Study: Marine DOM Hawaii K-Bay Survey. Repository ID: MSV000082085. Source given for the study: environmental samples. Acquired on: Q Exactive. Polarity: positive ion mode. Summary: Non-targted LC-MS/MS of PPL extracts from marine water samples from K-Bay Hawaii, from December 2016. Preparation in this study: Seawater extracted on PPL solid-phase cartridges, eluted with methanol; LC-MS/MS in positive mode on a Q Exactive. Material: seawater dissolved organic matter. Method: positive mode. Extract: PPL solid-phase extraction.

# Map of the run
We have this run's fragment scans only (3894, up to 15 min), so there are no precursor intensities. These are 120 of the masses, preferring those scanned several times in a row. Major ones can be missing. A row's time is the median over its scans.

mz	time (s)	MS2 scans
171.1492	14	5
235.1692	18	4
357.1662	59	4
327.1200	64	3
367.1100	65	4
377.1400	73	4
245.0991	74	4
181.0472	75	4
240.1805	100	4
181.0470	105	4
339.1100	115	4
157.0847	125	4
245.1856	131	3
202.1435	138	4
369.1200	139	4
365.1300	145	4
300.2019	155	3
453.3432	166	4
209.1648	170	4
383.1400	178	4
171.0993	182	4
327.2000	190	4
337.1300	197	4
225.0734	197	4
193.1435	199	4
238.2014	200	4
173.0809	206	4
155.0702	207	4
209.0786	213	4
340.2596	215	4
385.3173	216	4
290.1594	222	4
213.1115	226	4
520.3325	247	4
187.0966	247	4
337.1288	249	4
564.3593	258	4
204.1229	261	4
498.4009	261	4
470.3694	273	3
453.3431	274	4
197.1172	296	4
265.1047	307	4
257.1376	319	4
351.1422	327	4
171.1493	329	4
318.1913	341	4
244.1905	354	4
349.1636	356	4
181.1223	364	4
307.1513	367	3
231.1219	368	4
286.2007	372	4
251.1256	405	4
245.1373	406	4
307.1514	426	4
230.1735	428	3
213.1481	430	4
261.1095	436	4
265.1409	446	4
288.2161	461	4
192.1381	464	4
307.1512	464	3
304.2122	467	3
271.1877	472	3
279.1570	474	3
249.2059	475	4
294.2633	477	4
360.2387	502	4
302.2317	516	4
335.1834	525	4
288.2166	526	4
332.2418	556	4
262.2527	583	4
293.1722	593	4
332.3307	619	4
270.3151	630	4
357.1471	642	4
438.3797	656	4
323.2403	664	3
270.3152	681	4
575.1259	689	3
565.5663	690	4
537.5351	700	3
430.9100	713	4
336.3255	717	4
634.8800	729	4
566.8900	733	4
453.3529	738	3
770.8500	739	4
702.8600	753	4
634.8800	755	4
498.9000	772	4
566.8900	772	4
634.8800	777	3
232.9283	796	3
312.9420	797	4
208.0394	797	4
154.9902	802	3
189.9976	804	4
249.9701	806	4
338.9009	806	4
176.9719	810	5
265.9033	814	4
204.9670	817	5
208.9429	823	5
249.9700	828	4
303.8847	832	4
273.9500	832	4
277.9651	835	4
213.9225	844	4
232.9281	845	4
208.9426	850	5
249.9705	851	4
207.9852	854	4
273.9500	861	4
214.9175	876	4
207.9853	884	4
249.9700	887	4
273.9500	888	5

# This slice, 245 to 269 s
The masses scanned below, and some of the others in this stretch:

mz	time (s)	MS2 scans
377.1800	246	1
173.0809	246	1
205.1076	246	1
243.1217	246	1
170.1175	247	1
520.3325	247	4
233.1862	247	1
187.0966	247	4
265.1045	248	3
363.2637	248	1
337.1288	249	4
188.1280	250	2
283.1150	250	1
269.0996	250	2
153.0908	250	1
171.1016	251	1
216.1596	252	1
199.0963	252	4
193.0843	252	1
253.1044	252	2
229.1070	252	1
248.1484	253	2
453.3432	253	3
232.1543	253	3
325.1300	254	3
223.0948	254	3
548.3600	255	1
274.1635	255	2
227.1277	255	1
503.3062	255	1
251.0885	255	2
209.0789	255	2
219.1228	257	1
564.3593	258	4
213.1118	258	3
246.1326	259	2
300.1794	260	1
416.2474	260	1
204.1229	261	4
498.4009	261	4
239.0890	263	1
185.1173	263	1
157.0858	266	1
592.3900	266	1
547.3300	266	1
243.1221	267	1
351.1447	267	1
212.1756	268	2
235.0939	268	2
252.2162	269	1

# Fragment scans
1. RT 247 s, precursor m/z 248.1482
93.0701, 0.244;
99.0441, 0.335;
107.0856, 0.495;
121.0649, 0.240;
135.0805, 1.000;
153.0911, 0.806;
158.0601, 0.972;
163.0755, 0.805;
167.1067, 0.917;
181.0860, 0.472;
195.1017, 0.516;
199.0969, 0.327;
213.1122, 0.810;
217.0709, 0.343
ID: Likely formula C11H18O5 ([M+NH4]+, ion C11H22NO5+).
Peak formulas, by exact mass: 93.0701: C7H9+ | 99.0441: C5H7O2+ | 107.0856: C8H11+ | 121.0649: C8H9O+ | 135.0805: C9H11O+ | 153.0911: C9H13O2+ | 163.0755: C10H11O2+ | 167.1067: C10H15O2+ | 181.0860: C10H13O3+ | 195.1017: C11H15O3+ | 199.0969: C10H15O4+ | 213.1122: C11H17O4+

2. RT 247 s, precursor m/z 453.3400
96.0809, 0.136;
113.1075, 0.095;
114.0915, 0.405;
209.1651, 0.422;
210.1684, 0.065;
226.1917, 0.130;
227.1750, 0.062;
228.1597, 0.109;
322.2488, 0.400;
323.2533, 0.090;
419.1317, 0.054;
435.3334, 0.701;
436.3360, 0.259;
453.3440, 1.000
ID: Composition C24H45N4O4+; not identified further. Likely class: Lactams.
Peak formulas, by exact mass: 96.0809: C6H10N+ | 113.1075: C6H13N2+ | 114.0915: C6H12NO+ | 209.1651: C12H21N2O+ | 226.1917: C12H24N3O+ | 227.1750: C12H23N2O2+ | 228.1597: C12H22NO3+ | 322.2488: C18H32N3O2+ | 435.3334: C24H43N4O3+ | 453.3440: precursor

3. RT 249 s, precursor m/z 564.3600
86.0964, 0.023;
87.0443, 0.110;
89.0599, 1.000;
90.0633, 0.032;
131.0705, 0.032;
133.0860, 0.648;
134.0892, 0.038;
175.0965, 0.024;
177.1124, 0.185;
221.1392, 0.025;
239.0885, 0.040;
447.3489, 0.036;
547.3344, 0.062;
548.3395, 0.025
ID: Neutral formula C24H50O13 ([M+NH4]+); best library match dodecaethylene glycol, SMILES OCCOCCOCCOCCOCCOCCOCCOCCOCCOCCOCCOCCO.
Peak formulas, by exact mass: 87.0443: C4H7O2+ | 89.0599: C4H9O2+ | 131.0705: C6H11O3+ | 133.0860: C6H13O3+ | 175.0965: C8H15O4+ | 177.1124: C8H17O4+ | 221.1392: C10H21O5+ | 547.3344: C24H51O13+

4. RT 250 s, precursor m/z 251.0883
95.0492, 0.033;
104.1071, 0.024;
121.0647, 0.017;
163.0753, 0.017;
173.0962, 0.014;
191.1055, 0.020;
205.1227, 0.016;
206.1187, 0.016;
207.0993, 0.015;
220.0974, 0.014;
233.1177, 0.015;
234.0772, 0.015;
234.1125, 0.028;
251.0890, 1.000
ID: Likely formula C11H16O5 ([M+Na]+, ion C11H16NaO5+). Another ion of the same compound would help confirm this.
Peak formulas, by exact mass: 95.0492: C6H7O+ | 121.0647: C8H9O+ | 163.0753: C10H11O2+ | 207.0993: C10H16NaO3+ | 251.0890: precursor

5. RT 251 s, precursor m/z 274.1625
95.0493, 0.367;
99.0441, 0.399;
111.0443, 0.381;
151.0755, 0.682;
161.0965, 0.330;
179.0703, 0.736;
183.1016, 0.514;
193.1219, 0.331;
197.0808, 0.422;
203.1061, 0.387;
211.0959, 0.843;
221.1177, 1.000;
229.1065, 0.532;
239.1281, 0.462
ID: Formula: undetermined. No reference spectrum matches.

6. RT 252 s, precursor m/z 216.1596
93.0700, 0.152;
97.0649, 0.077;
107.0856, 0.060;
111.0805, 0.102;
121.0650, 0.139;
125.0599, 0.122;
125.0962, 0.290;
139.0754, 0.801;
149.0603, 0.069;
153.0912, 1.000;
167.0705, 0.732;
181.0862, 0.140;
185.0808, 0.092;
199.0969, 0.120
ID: Likely formula C11H18O3 ([M+NH4]+, ion C11H22NO3+).
Peak formulas, by exact mass: 93.0700: C7H9+ | 97.0649: C6H9O+ | 107.0856: C8H11+ | 111.0805: C7H11O+ | 121.0650: C8H9O+ | 125.0962: C8H13O+ | 139.0754: C8H11O2+ | 153.0912: C9H13O2+

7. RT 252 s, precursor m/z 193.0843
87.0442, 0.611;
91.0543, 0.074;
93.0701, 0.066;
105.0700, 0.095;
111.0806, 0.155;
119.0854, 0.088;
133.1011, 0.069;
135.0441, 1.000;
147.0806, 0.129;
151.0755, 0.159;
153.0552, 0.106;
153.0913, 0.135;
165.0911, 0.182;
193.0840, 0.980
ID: Ion formula probably C9H14NaO3+. Another ion of the same compound would help confirm this.

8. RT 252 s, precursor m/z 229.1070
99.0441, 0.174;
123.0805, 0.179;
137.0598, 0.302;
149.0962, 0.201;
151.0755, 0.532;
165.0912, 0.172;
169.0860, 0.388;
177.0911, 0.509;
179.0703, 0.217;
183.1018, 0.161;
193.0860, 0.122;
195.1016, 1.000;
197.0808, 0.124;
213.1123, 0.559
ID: Appears at about the same time as scan 4, and the two masses fit one molecule, C11H16O5, as [M+Na]+ there and [M+H]+ here. That would make the ion C11H17O5+.
Peak formulas, by exact mass: 99.0441: C5H7O2+ | 123.0805: C8H11O+ | 137.0598: C8H9O2+ | 149.0962: C10H13O+ | 151.0755: C9H11O2+ | 165.0912: C10H13O2+ | 169.0860: C9H13O3+ | 179.0703: C10H11O3+ | 183.1018: C10H15O3+ | 193.0860: C11H13O3+ | 197.0808: C10H13O4+

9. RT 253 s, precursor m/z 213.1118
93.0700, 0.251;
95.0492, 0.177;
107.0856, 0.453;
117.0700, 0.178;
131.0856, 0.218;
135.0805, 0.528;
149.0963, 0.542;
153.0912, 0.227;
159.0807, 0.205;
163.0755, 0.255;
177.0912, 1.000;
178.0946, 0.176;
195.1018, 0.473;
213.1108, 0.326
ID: Composition C11H17O4+; not identified further.
Peak formulas, by exact mass: 93.0700: C7H9+ | 95.0492: C6H7O+ | 107.0856: C8H11+ | 117.0700: C9H9+ | 131.0856: C10H11+ | 135.0805: C9H11O+ | 149.0963: C10H13O+ | 153.0912: C9H13O2+ | 159.0807: C11H11O+ | 163.0755: C10H11O2+ | 177.0912: C11H13O2+ | 195.1018: C11H15O3+ | 213.1108: precursor

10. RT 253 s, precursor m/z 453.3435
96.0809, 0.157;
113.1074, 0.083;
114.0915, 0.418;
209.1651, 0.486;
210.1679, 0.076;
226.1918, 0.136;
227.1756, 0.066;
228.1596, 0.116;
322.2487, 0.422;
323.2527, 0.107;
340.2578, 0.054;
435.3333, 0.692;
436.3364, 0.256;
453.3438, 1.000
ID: Composition C24H45N4O4+; not identified further. Likely class: Lactams.
Peak formulas, by exact mass: 96.0809: C6H10N+ | 113.1074: C6H13N2+ | 114.0915: C6H12NO+ | 209.1651: C12H21N2O+ | 226.1918: C12H24N3O+ | 227.1756: C12H23N2O2+ | 228.1596: C12H22NO3+ | 322.2487: C18H32N3O2+ | 340.2578: C18H34N3O3+ | 435.3333: C24H43N4O3+ | 453.3438: precursor

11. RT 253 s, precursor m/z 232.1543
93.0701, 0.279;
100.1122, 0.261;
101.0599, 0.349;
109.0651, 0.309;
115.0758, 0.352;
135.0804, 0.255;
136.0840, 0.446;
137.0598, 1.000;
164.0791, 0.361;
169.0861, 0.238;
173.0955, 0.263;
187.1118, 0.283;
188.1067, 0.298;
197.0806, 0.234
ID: Composition C11H22NO4+; not identified further.
Peak formulas, by exact mass: 93.0701: C7H9+ | 101.0599: C5H9O2+ | 109.0651: C7H9O+ | 115.0758: C6H11O2+ | 135.0804: C9H11O+ | 137.0598: C8H9O2+ | 169.0861: C9H13O3+

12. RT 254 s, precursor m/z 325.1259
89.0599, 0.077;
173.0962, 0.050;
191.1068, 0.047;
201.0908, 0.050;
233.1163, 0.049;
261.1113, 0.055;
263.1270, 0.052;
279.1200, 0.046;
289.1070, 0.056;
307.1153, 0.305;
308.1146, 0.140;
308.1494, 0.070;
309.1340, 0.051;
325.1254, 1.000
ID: Likely calcium adduct ion: CaC13H23N3O4+.

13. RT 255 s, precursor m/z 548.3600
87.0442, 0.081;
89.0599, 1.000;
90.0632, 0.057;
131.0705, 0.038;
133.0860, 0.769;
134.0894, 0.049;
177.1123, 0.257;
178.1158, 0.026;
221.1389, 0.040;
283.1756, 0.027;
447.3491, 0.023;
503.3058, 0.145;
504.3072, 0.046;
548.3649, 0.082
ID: Likely formula C24H50O12 ([M+NH4]+, ion C24H54NO12+). Likely class: Organooxygen compounds.
Peak formulas, by exact mass: 87.0442: C4H7O2+ | 89.0599: C4H9O2+ | 133.0860: C6H13O3+ | 177.1123: C8H17O4+ | 221.1389: C10H21O5+ | 503.3058: C22H47O12+ | 548.3649: precursor
Candidates for C24H50O12 [M+NH4]+, with the chance of each: 0.08 CCOCCOCCOCCOCCOCCOCCOCCOCCOCCOCCOCCO (in silico) | 0.03 OCCOCCOCCOCCOCCCCOCCOCCOCCOCCOCCOCCO (in silico) | 0.89 something else

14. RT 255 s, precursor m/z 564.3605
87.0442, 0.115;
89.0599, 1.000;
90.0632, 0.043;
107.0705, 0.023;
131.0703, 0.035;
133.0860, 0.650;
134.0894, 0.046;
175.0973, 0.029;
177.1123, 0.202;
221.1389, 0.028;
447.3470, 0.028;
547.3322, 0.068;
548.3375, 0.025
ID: [M+NH4]+, C24H50O13, C(COCCOCCOCCOCCOCCOCCO)OCCOCCOCCOCCOCCO, dodecaethylene glycol [level 2] Stereochemistry is not determined.
Peak formulas, by exact mass: 87.0442: C4H7O2+ | 89.0599: C4H9O2+ | 131.0703: C6H11O3+ | 133.0860: C6H13O3+ | 175.0973: C8H15O4+ | 177.1123: C8H17O4+ | 221.1389: C10H21O5+ | 547.3322: C24H51O13+

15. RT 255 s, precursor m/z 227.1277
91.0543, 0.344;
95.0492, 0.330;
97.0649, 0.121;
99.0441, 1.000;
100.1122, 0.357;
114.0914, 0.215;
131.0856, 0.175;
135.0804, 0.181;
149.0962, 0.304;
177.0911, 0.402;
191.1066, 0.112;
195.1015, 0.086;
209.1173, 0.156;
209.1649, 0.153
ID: Likely formula C12H18O4 ([M+H]+, ion C12H19O4+).
Peak formulas, by exact mass: 91.0543: C7H7+ | 95.0492: C6H7O+ | 97.0649: C6H9O+ | 99.0441: C5H7O2+ | 131.0856: C10H11+ | 135.0804: C9H11O+ | 149.0962: C10H13O+ | 177.0911: C11H13O2+ | 191.1066: C12H15O2+ | 195.1015: C11H15O3+ | 209.1173: C12H17O3+

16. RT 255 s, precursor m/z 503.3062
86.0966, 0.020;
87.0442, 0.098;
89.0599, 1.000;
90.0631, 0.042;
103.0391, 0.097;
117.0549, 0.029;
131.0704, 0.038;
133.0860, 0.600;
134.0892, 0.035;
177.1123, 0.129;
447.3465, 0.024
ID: Putatively undecaethylene glycol (C22H46O12, [M+H]+): OCCOCCOCCOCCOCCOCCOCCOCCOCCOCCOCCO.
Peak formulas, by exact mass: 87.0442: C4H7O2+ | 89.0599: C4H9O2+ | 131.0704: C6H11O3+ | 133.0860: C6H13O3+ | 177.1123: C8H17O4+

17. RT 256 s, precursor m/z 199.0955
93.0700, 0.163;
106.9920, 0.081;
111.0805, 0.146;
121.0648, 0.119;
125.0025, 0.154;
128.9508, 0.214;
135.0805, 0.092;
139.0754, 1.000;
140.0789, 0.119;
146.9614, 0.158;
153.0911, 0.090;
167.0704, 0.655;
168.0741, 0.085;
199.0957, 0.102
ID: Likely formula C10H14O4 ([M+H]+, ion C10H15O4+).
Peak formulas, by exact mass: 93.0700: C7H9+ | 111.0805: C7H11O+ | 121.0648: C8H9O+ | 135.0805: C9H11O+ | 139.0754: C8H11O2+ | 153.0911: C9H13O2+ | 167.0704: C9H11O3+ | 199.0957: precursor

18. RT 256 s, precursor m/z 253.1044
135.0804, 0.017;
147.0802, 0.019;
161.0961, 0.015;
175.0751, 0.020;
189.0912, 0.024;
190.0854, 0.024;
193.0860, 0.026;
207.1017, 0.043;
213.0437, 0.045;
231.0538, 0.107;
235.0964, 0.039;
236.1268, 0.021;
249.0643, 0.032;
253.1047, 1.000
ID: Elutes with scan 1, and together they fit one molecule, C11H18O5, as [M+NH4]+ there and [M+Na]+ here. The ion is then C11H18NaO5+.

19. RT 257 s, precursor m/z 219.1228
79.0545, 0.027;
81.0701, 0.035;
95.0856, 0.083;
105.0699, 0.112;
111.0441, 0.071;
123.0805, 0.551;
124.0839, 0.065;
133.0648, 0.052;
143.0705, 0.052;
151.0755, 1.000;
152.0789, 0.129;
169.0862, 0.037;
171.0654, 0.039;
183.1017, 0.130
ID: Likely formula C10H18O5 ([M+H]+, ion C10H19O5+).
Peak formulas, by exact mass: 95.0856: C7H11+ | 105.0699: C8H9+ | 111.0441: C6H7O2+ | 123.0805: C8H11O+ | 133.0648: C9H9O+ | 143.0705: C7H11O3+ | 151.0755: C9H11O2+ | 183.1017: C10H15O3+

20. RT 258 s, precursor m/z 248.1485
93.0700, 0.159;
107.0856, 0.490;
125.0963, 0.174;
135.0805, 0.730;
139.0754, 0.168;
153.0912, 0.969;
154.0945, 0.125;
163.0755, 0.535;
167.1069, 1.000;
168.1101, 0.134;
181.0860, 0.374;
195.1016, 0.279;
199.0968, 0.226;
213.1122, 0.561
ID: Likely formula C11H18O5 ([M+NH4]+, ion C11H22NO5+).
Peak formulas, by exact mass: 93.0700: C7H9+ | 107.0856: C8H11+ | 125.0963: C8H13O+ | 135.0805: C9H11O+ | 139.0754: C8H11O2+ | 153.0912: C9H13O2+ | 163.0755: C10H11O2+ | 167.1069: C10H15O2+ | 181.0860: C10H13O3+ | 195.1016: C11H15O3+ | 199.0968: C10H15O4+ | 213.1122: C11H17O4+

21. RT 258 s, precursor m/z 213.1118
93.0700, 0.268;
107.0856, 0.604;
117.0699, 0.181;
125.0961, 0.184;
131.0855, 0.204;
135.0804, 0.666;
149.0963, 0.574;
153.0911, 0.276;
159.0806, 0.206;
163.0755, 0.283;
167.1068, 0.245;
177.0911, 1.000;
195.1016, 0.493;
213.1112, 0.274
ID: Composition C11H17O4+; not identified further.
Peak formulas, by exact mass: 93.0700: C7H9+ | 107.0856: C8H11+ | 117.0699: C9H9+ | 125.0961: C8H13O+ | 131.0855: C10H11+ | 135.0804: C9H11O+ | 149.0963: C10H13O+ | 153.0911: C9H13O2+ | 159.0806: C11H11O+ | 163.0755: C10H11O2+ | 167.1068: C10H15O2+ | 177.0911: C11H13O2+ | 195.1016: C11H15O3+ | 213.1112: precursor

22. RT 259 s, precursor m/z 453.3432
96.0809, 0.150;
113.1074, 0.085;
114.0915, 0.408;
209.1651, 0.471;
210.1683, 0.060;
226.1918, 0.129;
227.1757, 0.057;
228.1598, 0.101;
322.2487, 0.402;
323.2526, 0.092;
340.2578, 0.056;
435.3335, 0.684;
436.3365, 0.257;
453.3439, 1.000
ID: Composition C24H45N4O4+; not identified further.
Peak formulas, by exact mass: 96.0809: C6H10N+ | 113.1074: C6H13N2+ | 114.0915: C6H12NO+ | 209.1651: C12H21N2O+ | 226.1918: C12H24N3O+ | 227.1757: C12H23N2O2+ | 228.1598: C12H22NO3+ | 322.2487: C18H32N3O2+ | 340.2578: C18H34N3O3+ | 435.3335: C24H43N4O3+ | 453.3439: precursor

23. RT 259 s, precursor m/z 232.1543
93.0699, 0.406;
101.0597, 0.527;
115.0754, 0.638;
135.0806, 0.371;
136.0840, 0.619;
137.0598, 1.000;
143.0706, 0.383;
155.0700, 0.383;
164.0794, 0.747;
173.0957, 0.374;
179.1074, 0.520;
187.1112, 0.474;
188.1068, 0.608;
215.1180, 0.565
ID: Likely formula C11H18O4 ([M+NH4]+, ion C11H22NO4+).
Peak formulas, by exact mass: 93.0699: C7H9+ | 101.0597: C5H9O2+ | 115.0754: C6H11O2+ | 135.0806: C9H11O+ | 137.0598: C8H9O2+ | 143.0706: C7H11O3+ | 155.0700: C8H11O3+ | 179.1074: C11H15O2+

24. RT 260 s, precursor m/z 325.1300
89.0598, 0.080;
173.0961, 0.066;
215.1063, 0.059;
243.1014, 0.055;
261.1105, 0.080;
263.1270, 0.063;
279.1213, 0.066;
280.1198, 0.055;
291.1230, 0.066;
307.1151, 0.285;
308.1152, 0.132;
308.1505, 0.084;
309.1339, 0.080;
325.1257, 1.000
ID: Likely calcium adduct ion: CaC13H26O5Na+.

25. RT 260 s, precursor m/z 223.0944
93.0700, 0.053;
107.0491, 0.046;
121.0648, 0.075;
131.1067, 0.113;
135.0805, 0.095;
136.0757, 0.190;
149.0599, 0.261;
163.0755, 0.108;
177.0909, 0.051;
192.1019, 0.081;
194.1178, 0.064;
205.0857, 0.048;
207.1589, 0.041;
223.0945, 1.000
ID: Likely formula C10H16O4 ([M+Na]+, ion C10H16NaO4+).
Peak formulas, by exact mass: 93.0700: C7H9+ | 107.0491: C7H7O+ | 121.0648: C8H9O+ | 131.1067: C7H15O2+ | 135.0805: C9H11O+ | 149.0599: C9H9O2+ | 163.0755: C10H11O2+ | 223.0945: precursor

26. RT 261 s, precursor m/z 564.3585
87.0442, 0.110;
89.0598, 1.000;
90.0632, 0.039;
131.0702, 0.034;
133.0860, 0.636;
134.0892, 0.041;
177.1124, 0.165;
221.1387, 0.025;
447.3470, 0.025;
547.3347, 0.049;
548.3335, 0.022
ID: C24H50O13, seen as [M+NH4]+. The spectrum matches dodecaethylene glycol, OCCOCCOCCOCCOCCOCCOCCOCCOCCOCCOCCOCCO (MSI level 2).
Peak formulas, by exact mass: 87.0442: C4H7O2+ | 89.0598: C4H9O2+ | 131.0702: C6H11O3+ | 133.0860: C6H13O3+ | 177.1124: C8H17O4+ | 221.1387: C10H21O5+ | 547.3347: C24H51O13+

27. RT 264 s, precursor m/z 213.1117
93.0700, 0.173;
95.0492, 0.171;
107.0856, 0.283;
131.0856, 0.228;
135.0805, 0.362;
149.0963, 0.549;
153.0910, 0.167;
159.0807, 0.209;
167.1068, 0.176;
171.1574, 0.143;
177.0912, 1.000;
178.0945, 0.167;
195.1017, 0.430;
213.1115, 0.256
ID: Composition C11H17O4+; not identified further.
Peak formulas, by exact mass: 93.0700: C7H9+ | 95.0492: C6H7O+ | 107.0856: C8H11+ | 131.0856: C10H11+ | 135.0805: C9H11O+ | 149.0963: C10H13O+ | 153.0910: C9H13O2+ | 159.0807: C11H11O+ | 167.1068: C10H15O2+ | 177.0912: C11H13O2+ | 195.1017: C11H15O3+ | 213.1115: precursor

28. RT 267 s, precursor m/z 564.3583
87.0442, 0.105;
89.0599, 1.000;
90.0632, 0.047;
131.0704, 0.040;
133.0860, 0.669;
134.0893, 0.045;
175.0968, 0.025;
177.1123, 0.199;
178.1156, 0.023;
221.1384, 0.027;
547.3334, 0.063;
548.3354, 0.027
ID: dodecaethylene glycol, C24H50O13, [M+NH4]+, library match (level 2). SMILES OCCOCCOCCOCCOCCOCCOCCOCCOCCOCCOCCOCCO.
Peak formulas, by exact mass: 87.0442: C4H7O2+ | 89.0599: C4H9O2+ | 131.0704: C6H11O3+ | 133.0860: C6H13O3+ | 175.0968: C8H15O4+ | 177.1123: C8H17O4+ | 221.1384: C10H21O5+ | 547.3334: C24H51O13+

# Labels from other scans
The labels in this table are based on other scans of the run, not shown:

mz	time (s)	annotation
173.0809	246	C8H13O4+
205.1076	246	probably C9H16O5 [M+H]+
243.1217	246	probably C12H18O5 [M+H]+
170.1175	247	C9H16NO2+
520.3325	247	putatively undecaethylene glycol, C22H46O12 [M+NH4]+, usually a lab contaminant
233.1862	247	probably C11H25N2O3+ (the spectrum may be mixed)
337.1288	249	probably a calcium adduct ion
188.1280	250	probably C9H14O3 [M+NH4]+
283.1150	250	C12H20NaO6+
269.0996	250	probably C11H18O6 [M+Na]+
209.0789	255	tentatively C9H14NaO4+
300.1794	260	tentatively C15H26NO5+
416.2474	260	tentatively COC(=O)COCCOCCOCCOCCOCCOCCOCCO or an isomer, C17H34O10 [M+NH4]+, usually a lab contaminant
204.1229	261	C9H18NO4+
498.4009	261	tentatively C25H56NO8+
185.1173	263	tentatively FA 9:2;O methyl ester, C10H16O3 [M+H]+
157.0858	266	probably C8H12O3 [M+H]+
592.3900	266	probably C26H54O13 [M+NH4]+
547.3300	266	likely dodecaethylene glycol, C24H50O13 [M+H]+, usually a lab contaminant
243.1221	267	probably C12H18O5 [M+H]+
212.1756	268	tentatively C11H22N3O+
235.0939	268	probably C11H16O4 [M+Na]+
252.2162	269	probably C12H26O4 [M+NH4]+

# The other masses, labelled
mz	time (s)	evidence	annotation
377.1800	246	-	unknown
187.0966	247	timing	probably [M+H-H2O]+ of the molecule that gives 205.1076 (C9H16O5)
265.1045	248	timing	probably [M+Na]+ of the molecule that gives 243.1217 (C12H18O5)
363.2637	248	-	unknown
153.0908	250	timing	probably [M+H-H2O]+ of the molecule that gives 188.1280 (C9H14O3)
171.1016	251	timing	probably [M+H]+ of the molecule that gives 188.1280 (C9H14O3)
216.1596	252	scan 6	probably C11H18O3 [M+NH4]+
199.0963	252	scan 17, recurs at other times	probably C10H14O4 [M+H]+ (perhaps background, or a peak's tail)
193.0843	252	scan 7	tentatively C9H14NaO3+
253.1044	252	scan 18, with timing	probably [M+Na]+ of the molecule that gives 248.1484 (C11H18O5)
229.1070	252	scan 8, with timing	probably [M+H]+ of the molecule that gives 251.0885 (C11H16O5)
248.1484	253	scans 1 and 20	probably C11H18O5 [M+NH4]+
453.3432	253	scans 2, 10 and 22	C24H45N4O4+
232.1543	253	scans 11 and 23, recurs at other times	probably C11H18O4 [M+NH4]+ (perhaps background, or a peak's tail)
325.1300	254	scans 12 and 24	probably a calcium adduct ion
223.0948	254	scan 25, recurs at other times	probably C10H16O4 [M+Na]+ (perhaps background, or a peak's tail)
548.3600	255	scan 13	probably C24H50O12 [M+NH4]+
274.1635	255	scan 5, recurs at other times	unknown (perhaps background, or a peak's tail)
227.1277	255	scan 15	probably C12H18O4 [M+H]+
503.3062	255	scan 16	putatively undecaethylene glycol, C22H46O12 [M+H]+, usually a lab contaminant
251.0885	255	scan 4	probably C11H16O5 [M+Na]+
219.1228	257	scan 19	probably C10H18O5 [M+H]+
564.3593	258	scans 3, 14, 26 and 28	putatively dodecaethylene glycol, C24H50O13 [M+NH4]+, usually a lab contaminant
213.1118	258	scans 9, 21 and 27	C11H17O4+
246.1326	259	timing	probably [M+NH4]+ of the molecule that gives 251.0885 (C11H16O5)
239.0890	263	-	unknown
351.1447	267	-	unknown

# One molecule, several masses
- At 246 s, 2 masses probably come from one molecule, C9H16O5: 205.1076 [M+H]+ and 187.0966 [M+H-H2O]+.
- At 246 s, 2 masses probably come from one molecule, C12H18O5: 243.1217 [M+H]+ and 265.1045 [M+Na]+.
- At 250 s, 3 masses probably come from one molecule, C9H14O3: 188.1280 [M+NH4]+, 171.1016 [M+H]+ and 153.0908 [M+H-H2O]+.
- At 253 s, 2 masses probably come from one molecule, C11H18O5: 248.1484 [M+NH4]+ and 253.1044 [M+Na]+.
- At 255 s, 3 masses probably come from one molecule, C11H16O5: 251.0885 [M+Na]+, 229.1070 [M+H]+ and 246.1326 [M+NH4]+.